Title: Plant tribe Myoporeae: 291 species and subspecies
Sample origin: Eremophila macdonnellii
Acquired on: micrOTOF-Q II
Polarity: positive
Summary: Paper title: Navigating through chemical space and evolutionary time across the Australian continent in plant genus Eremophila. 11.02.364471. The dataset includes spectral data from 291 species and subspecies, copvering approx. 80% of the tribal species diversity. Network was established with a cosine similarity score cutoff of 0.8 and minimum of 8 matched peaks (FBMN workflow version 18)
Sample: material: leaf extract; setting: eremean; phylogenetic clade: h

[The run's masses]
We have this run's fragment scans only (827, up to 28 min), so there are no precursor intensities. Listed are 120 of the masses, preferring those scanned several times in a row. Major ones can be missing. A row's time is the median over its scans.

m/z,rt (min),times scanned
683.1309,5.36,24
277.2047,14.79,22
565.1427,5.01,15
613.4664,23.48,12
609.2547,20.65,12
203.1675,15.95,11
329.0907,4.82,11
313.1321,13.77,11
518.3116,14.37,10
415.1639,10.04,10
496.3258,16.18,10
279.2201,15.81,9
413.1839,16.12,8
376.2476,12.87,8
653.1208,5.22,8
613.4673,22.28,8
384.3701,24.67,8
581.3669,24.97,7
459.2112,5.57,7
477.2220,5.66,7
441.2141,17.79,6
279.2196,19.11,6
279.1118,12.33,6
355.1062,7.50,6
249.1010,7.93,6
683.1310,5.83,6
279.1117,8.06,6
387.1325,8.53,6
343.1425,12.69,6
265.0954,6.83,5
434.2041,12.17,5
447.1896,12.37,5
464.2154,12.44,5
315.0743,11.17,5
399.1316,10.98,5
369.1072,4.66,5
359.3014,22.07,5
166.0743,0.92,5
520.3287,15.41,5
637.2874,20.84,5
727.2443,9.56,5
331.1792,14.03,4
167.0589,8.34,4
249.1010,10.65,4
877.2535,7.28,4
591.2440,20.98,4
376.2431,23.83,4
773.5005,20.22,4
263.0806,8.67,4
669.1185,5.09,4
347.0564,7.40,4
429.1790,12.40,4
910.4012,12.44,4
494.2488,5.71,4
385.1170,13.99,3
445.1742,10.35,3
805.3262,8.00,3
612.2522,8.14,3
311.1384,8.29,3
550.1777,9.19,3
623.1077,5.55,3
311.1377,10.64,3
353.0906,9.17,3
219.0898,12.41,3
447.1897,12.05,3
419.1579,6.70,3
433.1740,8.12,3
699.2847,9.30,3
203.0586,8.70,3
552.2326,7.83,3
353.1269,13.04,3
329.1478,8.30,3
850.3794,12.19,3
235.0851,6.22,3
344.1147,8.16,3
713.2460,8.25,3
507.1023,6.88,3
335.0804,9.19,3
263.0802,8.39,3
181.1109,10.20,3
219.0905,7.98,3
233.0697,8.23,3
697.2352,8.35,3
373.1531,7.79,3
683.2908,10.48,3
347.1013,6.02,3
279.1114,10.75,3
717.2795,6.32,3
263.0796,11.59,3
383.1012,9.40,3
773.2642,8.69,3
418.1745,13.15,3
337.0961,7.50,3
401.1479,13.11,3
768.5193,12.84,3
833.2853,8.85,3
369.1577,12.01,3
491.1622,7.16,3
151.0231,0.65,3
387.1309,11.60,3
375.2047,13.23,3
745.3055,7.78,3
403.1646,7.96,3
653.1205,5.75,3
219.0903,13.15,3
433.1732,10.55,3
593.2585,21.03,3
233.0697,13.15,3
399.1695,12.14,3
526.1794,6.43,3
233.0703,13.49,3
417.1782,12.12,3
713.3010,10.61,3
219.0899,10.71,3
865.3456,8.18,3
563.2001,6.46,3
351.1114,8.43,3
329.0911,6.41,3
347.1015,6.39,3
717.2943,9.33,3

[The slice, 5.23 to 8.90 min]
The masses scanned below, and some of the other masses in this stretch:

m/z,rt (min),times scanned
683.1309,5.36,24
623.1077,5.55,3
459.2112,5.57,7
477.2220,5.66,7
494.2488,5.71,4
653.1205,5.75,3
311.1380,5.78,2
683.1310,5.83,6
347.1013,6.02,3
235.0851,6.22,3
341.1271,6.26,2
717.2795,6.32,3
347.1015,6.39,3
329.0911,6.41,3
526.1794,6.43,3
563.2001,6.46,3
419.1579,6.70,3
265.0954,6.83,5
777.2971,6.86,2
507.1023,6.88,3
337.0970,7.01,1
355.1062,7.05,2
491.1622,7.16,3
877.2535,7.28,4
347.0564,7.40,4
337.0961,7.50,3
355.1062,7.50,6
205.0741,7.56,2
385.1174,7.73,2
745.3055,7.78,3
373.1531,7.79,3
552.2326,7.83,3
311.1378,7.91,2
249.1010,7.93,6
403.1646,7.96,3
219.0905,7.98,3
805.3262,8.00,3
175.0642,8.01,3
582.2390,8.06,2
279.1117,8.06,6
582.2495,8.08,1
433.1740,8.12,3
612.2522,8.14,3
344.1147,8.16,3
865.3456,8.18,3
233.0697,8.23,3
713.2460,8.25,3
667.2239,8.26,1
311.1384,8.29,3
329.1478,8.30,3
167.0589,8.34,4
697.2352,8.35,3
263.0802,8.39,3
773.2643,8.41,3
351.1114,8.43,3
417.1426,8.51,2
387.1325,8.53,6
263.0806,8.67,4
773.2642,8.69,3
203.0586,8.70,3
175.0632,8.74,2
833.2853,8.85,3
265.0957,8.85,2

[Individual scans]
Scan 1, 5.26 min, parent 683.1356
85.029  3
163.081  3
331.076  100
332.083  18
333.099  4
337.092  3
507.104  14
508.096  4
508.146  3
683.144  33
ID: Best ion formula, uncertain: C29H31O19+. A better scan would help confirm this. Estimated probability 0.54.
Possible structures for C29H30O19 [M+H]+ (probability):
- 8% Tricin 7-diglucuronoside, COc1cc(-c2cc(=O)c3c(O)cc(OC4OC(C(=O)O)C(O)C(O)C4OC4OC(C(=O)O)C(O)C(O)C4O)cc3o2)cc(OC)c1O
- 4% O=C(O)C1OC(OC(=O)C2OC(Oc3cc(O)c4c(=O)cc(-c5cc(O)c(O)c(CCO)c5)oc4c3)C(O)C(O)C2O)C(O)C(O)C1O
- 88% other

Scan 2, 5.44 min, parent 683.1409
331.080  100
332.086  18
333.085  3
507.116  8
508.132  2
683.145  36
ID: Best ion formula, uncertain: C29H31O19+. A better scan would help confirm this. Estimated probability 0.58.
Peak formulas, by exact mass:
- 683.145 C29H31O19+ precursor
- 331.080 C17H15O7+

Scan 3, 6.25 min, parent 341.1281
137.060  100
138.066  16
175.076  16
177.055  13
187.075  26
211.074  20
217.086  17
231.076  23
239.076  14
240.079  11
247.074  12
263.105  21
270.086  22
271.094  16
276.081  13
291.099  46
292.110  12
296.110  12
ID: Reads as metal adduct ion. Estimated probability 0.53.

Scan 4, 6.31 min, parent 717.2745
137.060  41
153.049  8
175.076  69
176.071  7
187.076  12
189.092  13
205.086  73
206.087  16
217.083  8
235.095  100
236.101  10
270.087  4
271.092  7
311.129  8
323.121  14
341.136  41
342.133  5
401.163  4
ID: C36H45O15+; most likely C36H44O15 as [M+H]+. No structure assigned. Estimated probability 0.81.
Peak formulas, by exact mass:
- 311.129 C19H19O4+
- 235.095 C13H15O4+
- 217.083 C13H13O3+
- 205.086 C12H13O3+
- 189.092 C12H13O2+
- 187.076 C12H11O2+
- 175.076 C11H11O2+
- 137.060 C8H9O2+

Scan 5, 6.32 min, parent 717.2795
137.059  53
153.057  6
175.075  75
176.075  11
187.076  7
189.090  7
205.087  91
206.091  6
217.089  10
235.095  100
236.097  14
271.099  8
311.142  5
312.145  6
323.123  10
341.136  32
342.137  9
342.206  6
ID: C36H45O15+; most likely C36H44O15 as [M+H]+. No structure assigned. Estimated probability 0.82.
Peak formulas, by exact mass:
- 311.142 C23H19O+
- 235.095 C13H15O4+
- 205.087 C12H13O3+
- 189.090 C12H13O2+
- 187.076 C12H11O2+
- 175.075 C11H11O2+
- 137.059 C8H9O2+

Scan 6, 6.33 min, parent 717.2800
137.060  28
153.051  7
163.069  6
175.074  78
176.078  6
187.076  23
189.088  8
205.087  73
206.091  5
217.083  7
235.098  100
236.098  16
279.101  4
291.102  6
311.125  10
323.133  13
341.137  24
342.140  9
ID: C36H45O15+; most likely C36H44O15 as [M+H]+. No structure assigned. A better scan would help confirm this. Estimated probability 0.76.
Peak formulas, by exact mass:
- 341.137 C20H21O5+
- 323.133 C13H23O9+
- 311.125 C19H19O4+
- 291.102 C19H15O3+
- 279.101 C18H15O3+
- 235.098 C13H15O4+
- 205.087 C12H13O3+
- 187.076 C12H11O2+
- 175.074 C11H11O2+
- 137.060 C8H9O2+

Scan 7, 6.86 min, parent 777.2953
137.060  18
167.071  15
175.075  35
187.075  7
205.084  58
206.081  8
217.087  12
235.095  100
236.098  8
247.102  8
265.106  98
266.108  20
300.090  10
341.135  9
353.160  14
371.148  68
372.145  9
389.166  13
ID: Best ion formula, uncertain: C38H49O17+. Estimated probability 0.69.
Peak formulas, by exact mass:
- 389.166 C14H29O12+
- 371.148 C21H23O6+
- 353.160 C18H25O7+
- 265.106 C14H17O5+
- 235.095 C13H15O4+
- 217.087 C13H13O3+
- 205.084 C12H13O3+
- 187.075 C12H11O2+
- 175.075 C11H11O2+
- 167.071 C9H11O3+
- 137.060 C8H9O2+

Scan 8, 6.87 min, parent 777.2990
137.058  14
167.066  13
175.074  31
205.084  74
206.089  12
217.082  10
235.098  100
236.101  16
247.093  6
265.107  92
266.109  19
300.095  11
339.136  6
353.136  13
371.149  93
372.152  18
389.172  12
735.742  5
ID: Best ion formula, uncertain: C38H49O17+. Estimated probability 0.69.
Peak formulas, by exact mass:
- 389.172 C25H25O4+
- 371.149 C21H23O6+
- 339.136 C24H19O2+
- 265.107 C14H17O5+
- 235.098 C13H15O4+
- 205.084 C12H13O3+
- 175.074 C11H11O2+
- 137.058 C8H9O2+

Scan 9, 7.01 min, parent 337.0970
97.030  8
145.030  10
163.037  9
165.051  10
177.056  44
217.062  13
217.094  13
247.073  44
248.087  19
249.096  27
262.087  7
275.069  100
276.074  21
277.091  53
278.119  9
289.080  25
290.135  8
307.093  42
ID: Reads as metal adduct ion. Estimated probability 0.64.

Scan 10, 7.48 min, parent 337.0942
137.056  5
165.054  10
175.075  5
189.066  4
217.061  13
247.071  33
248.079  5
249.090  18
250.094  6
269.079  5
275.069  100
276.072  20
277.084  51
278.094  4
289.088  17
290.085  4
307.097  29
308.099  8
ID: Reads as metal adduct ion. Estimated probability 0.64.

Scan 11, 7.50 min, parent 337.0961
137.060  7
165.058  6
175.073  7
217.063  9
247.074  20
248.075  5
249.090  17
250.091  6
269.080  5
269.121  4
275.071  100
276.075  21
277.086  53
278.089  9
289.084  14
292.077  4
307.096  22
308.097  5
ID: Reads as metal adduct ion. Estimated probability 0.64.

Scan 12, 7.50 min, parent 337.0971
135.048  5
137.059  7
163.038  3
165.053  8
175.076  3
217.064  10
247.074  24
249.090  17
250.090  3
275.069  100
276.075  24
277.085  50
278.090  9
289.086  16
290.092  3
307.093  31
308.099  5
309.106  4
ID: Reads as metal adduct ion. Estimated probability 0.64.

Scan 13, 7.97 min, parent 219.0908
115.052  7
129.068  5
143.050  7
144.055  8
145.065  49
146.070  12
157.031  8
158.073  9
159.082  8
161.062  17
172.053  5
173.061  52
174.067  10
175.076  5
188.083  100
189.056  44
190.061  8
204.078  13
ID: Likely calcium adduct ion: CaC8H19O4+. Estimated probability 0.66.

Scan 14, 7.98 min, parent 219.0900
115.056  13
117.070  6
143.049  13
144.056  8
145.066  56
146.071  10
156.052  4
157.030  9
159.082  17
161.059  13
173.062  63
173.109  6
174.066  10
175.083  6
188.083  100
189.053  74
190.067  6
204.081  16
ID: Likely calcium adduct ion: CaC8H19O4+. Estimated probability 0.66.

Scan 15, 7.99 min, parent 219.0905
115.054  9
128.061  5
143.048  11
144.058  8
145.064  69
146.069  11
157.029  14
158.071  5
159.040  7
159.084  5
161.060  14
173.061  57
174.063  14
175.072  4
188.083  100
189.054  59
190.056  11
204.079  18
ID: Likely calcium adduct ion: CaC8H19O4+. Estimated probability 0.66.

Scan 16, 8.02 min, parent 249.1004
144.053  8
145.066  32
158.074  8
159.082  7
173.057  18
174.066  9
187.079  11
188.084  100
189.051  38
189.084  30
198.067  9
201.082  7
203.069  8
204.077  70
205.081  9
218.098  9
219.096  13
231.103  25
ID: Likely calcium adduct ion: CaC12H19NO2+. Estimated probability 0.65.

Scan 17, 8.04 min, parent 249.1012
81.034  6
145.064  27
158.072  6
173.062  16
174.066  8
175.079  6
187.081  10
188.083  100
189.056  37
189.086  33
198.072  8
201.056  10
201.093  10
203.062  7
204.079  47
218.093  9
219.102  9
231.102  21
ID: Likely calcium adduct ion: CaC12H19NO2+. Estimated probability 0.65.

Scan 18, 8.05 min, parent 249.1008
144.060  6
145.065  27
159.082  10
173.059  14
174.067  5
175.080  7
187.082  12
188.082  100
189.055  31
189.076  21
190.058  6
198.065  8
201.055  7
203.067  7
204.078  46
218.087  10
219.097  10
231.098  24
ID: Likely calcium adduct ion: CaC12H19NO2+. Estimated probability 0.65.

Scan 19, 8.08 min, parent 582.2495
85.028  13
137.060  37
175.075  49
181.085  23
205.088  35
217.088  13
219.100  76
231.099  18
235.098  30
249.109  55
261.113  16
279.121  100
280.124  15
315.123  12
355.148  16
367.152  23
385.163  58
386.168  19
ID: C28H40NO12+; most likely C28H36O12 as [M+NH4]+. No structure assigned. Estimated probability 0.84.
Peak formulas, by exact mass:
- 385.163 C22H25O6+
- 315.123 C18H19O5+
- 279.121 C15H19O5+
- 261.113 C15H17O4+
- 249.109 C14H17O4+
- 235.098 C13H15O4+
- 231.099 C14H15O3+
- 219.100 C13H15O3+
- 205.088 C12H13O3+
- 181.085 C10H13O3+
- 175.075 C11H11O2+
- 137.060 C8H9O2+
- 85.028 C4H5O2+

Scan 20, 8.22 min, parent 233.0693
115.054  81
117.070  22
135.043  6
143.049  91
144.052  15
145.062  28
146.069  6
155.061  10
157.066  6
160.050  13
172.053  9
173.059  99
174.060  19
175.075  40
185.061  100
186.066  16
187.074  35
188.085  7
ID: Likely calcium adduct ion: CaC8H17O5+. Estimated probability 0.51.

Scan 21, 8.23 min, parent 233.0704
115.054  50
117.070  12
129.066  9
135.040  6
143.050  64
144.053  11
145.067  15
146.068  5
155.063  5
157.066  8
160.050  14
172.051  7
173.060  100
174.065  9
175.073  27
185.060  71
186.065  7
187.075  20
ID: Likely calcium adduct ion: CaC8H17O5+. Estimated probability 0.51.

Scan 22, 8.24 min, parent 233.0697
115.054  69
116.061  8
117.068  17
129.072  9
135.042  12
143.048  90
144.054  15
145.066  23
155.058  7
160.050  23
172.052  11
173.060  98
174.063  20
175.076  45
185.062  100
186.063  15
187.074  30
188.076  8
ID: Likely calcium adduct ion: CaC8H17O5+. Estimated probability 0.51.

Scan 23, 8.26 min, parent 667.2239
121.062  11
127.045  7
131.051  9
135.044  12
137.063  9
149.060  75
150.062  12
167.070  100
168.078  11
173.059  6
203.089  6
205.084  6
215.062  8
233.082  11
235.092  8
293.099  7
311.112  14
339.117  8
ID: Best ion formula, uncertain: C31H39O16+. Estimated probability 0.57.
Peak formulas, by exact mass:
- 339.117 C27H15+
- 311.112 C15H19O7+
- 233.082 C13H13O4+
- 205.084 C12H13O3+
- 203.089 C9H15O5+
- 173.059 C11H9O2+
- 167.070 C9H11O3+
- 149.060 C9H9O2+
- 135.044 C8H7O2+

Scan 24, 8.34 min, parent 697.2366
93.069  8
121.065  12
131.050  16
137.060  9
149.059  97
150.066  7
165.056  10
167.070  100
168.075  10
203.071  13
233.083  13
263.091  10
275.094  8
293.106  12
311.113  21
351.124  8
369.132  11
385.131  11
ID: Best ion formula, uncertain: C32H41O17+. Estimated probability 0.76.
Peak formulas, by exact mass:
- 369.132 C21H21O6+
- 311.113 C15H19O7+
- 263.091 C14H15O5+
- 233.083 C13H13O4+
- 203.071 C12H11O3+
- 167.070 C9H11O3+
- 165.056 C9H9O3+
- 149.059 C9H9O2+
- 137.060 C8H9O2+
- 131.050 C9H7O+
- 121.065 C8H9O+
- 93.069 C7H9+

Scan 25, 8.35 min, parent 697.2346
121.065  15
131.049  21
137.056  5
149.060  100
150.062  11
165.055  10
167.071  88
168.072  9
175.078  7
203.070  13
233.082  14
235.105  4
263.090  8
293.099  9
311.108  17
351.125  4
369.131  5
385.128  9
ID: Best ion formula, uncertain: C32H41O17+. Estimated probability 0.76.
Peak formulas, by exact mass:
- 385.128 C21H21O7+
- 311.108 C22H15O2+
- 263.090 C14H15O5+
- 233.082 C13H13O4+
- 203.070 C12H11O3+
- 167.071 C9H11O3+
- 165.055 C9H9O3+
- 149.060 C9H9O2+
- 131.049 C9H7O+
- 121.065 C8H9O+

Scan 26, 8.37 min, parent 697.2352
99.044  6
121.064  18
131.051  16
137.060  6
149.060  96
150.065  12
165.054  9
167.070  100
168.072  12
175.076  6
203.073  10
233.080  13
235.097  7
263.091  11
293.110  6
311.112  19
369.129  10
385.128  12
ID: Best ion formula, uncertain: C32H41O17+. Estimated probability 0.76.
Peak formulas, by exact mass:
- 385.128 C21H21O7+
- 311.112 C15H19O7+
- 263.091 C14H15O5+
- 235.097 C13H15O4+
- 233.080 C13H13O4+
- 175.076 C11H11O2+
- 167.070 C9H11O3+
- 165.054 C9H9O3+
- 149.060 C9H9O2+
- 137.060 C8H9O2+
- 121.064 C8H9O+
- 99.044 C5H7O2+

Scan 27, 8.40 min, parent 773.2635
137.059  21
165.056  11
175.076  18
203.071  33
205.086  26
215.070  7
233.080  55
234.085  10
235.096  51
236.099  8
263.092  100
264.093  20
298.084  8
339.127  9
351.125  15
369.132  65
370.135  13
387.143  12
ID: Best ion formula, uncertain: C38H45O17+. Estimated probability 0.56.
Peak formulas, by exact mass:
- 387.143 C21H23O7+
- 369.132 C21H21O6+
- 339.127 C13H23O10+
- 263.092 C14H15O5+
- 235.096 C13H15O4+
- 233.080 C13H13O4+
- 215.070 C13H11O3+
- 205.086 C12H13O3+
- 203.071 C12H11O3+
- 175.076 C11H11O2+
- 165.056 C9H9O3+
- 137.059 C8H9O2+

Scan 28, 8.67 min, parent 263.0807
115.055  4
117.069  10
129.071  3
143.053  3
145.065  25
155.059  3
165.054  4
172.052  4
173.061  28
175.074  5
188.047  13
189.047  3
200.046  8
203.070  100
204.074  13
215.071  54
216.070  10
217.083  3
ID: Reads as metal adduct ion. Estimated probability 0.59.

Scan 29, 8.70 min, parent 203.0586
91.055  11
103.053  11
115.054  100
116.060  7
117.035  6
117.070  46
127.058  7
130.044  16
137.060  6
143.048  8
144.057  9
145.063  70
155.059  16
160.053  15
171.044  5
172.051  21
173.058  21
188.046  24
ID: Likely calcium adduct ion: CaC7H15O4+. Estimated probability 0.57.

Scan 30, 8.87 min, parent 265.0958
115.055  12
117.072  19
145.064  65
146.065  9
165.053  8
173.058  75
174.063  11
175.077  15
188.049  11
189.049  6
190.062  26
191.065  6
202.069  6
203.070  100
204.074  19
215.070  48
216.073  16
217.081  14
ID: Likely calcium adduct ion: CaC13H21OS+. Estimated probability 0.59.

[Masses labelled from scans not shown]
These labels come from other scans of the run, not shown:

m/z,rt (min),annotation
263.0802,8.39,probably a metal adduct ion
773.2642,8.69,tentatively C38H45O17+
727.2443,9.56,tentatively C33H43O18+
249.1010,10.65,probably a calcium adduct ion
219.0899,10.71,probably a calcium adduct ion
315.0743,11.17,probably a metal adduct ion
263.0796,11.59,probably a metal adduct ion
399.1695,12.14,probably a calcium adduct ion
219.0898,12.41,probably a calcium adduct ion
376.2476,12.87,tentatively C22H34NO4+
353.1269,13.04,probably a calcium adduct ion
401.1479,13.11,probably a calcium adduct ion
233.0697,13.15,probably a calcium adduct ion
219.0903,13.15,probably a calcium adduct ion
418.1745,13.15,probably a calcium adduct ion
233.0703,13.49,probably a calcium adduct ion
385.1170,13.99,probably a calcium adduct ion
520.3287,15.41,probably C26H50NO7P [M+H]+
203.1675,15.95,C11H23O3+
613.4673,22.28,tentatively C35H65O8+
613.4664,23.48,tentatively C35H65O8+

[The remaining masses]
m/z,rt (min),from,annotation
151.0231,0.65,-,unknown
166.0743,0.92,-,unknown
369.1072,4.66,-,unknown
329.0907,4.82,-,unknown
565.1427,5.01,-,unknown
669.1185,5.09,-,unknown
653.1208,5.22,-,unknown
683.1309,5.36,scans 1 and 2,tentatively C29H31O19+
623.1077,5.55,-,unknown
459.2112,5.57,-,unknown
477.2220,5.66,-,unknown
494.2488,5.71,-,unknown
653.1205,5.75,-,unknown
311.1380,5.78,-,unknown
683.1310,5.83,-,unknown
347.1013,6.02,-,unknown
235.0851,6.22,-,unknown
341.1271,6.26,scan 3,probably a metal adduct ion
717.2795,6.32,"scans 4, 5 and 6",probably C36H44O15 [M+H]+
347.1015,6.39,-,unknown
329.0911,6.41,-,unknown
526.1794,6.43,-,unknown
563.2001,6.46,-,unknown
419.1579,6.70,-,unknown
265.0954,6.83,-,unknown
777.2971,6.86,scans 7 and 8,tentatively C38H49O17+
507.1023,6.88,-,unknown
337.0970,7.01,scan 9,probably a metal adduct ion
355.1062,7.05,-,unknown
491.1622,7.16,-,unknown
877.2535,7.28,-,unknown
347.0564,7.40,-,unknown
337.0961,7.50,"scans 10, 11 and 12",probably a metal adduct ion
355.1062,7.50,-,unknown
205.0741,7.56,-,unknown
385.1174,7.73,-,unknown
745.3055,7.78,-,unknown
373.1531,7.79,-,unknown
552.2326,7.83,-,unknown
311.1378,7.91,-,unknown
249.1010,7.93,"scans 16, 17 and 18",probably a calcium adduct ion
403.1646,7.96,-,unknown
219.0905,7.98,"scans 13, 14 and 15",probably a calcium adduct ion
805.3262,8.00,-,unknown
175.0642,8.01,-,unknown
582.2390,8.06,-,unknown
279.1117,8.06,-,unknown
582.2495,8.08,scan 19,probably C28H36O12 [M+NH4]+
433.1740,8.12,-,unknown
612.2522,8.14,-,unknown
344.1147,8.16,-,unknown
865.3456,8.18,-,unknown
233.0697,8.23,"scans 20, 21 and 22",probably a calcium adduct ion
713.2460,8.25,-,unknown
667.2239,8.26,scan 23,tentatively C31H39O16+
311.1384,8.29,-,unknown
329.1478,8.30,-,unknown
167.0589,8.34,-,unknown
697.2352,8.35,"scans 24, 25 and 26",tentatively C32H41O17+
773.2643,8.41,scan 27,tentatively C38H45O17+
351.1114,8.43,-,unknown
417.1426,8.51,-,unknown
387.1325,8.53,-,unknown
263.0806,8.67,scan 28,probably a metal adduct ion
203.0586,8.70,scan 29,probably a calcium adduct ion
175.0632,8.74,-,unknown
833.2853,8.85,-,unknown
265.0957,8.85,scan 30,probably a calcium adduct ion
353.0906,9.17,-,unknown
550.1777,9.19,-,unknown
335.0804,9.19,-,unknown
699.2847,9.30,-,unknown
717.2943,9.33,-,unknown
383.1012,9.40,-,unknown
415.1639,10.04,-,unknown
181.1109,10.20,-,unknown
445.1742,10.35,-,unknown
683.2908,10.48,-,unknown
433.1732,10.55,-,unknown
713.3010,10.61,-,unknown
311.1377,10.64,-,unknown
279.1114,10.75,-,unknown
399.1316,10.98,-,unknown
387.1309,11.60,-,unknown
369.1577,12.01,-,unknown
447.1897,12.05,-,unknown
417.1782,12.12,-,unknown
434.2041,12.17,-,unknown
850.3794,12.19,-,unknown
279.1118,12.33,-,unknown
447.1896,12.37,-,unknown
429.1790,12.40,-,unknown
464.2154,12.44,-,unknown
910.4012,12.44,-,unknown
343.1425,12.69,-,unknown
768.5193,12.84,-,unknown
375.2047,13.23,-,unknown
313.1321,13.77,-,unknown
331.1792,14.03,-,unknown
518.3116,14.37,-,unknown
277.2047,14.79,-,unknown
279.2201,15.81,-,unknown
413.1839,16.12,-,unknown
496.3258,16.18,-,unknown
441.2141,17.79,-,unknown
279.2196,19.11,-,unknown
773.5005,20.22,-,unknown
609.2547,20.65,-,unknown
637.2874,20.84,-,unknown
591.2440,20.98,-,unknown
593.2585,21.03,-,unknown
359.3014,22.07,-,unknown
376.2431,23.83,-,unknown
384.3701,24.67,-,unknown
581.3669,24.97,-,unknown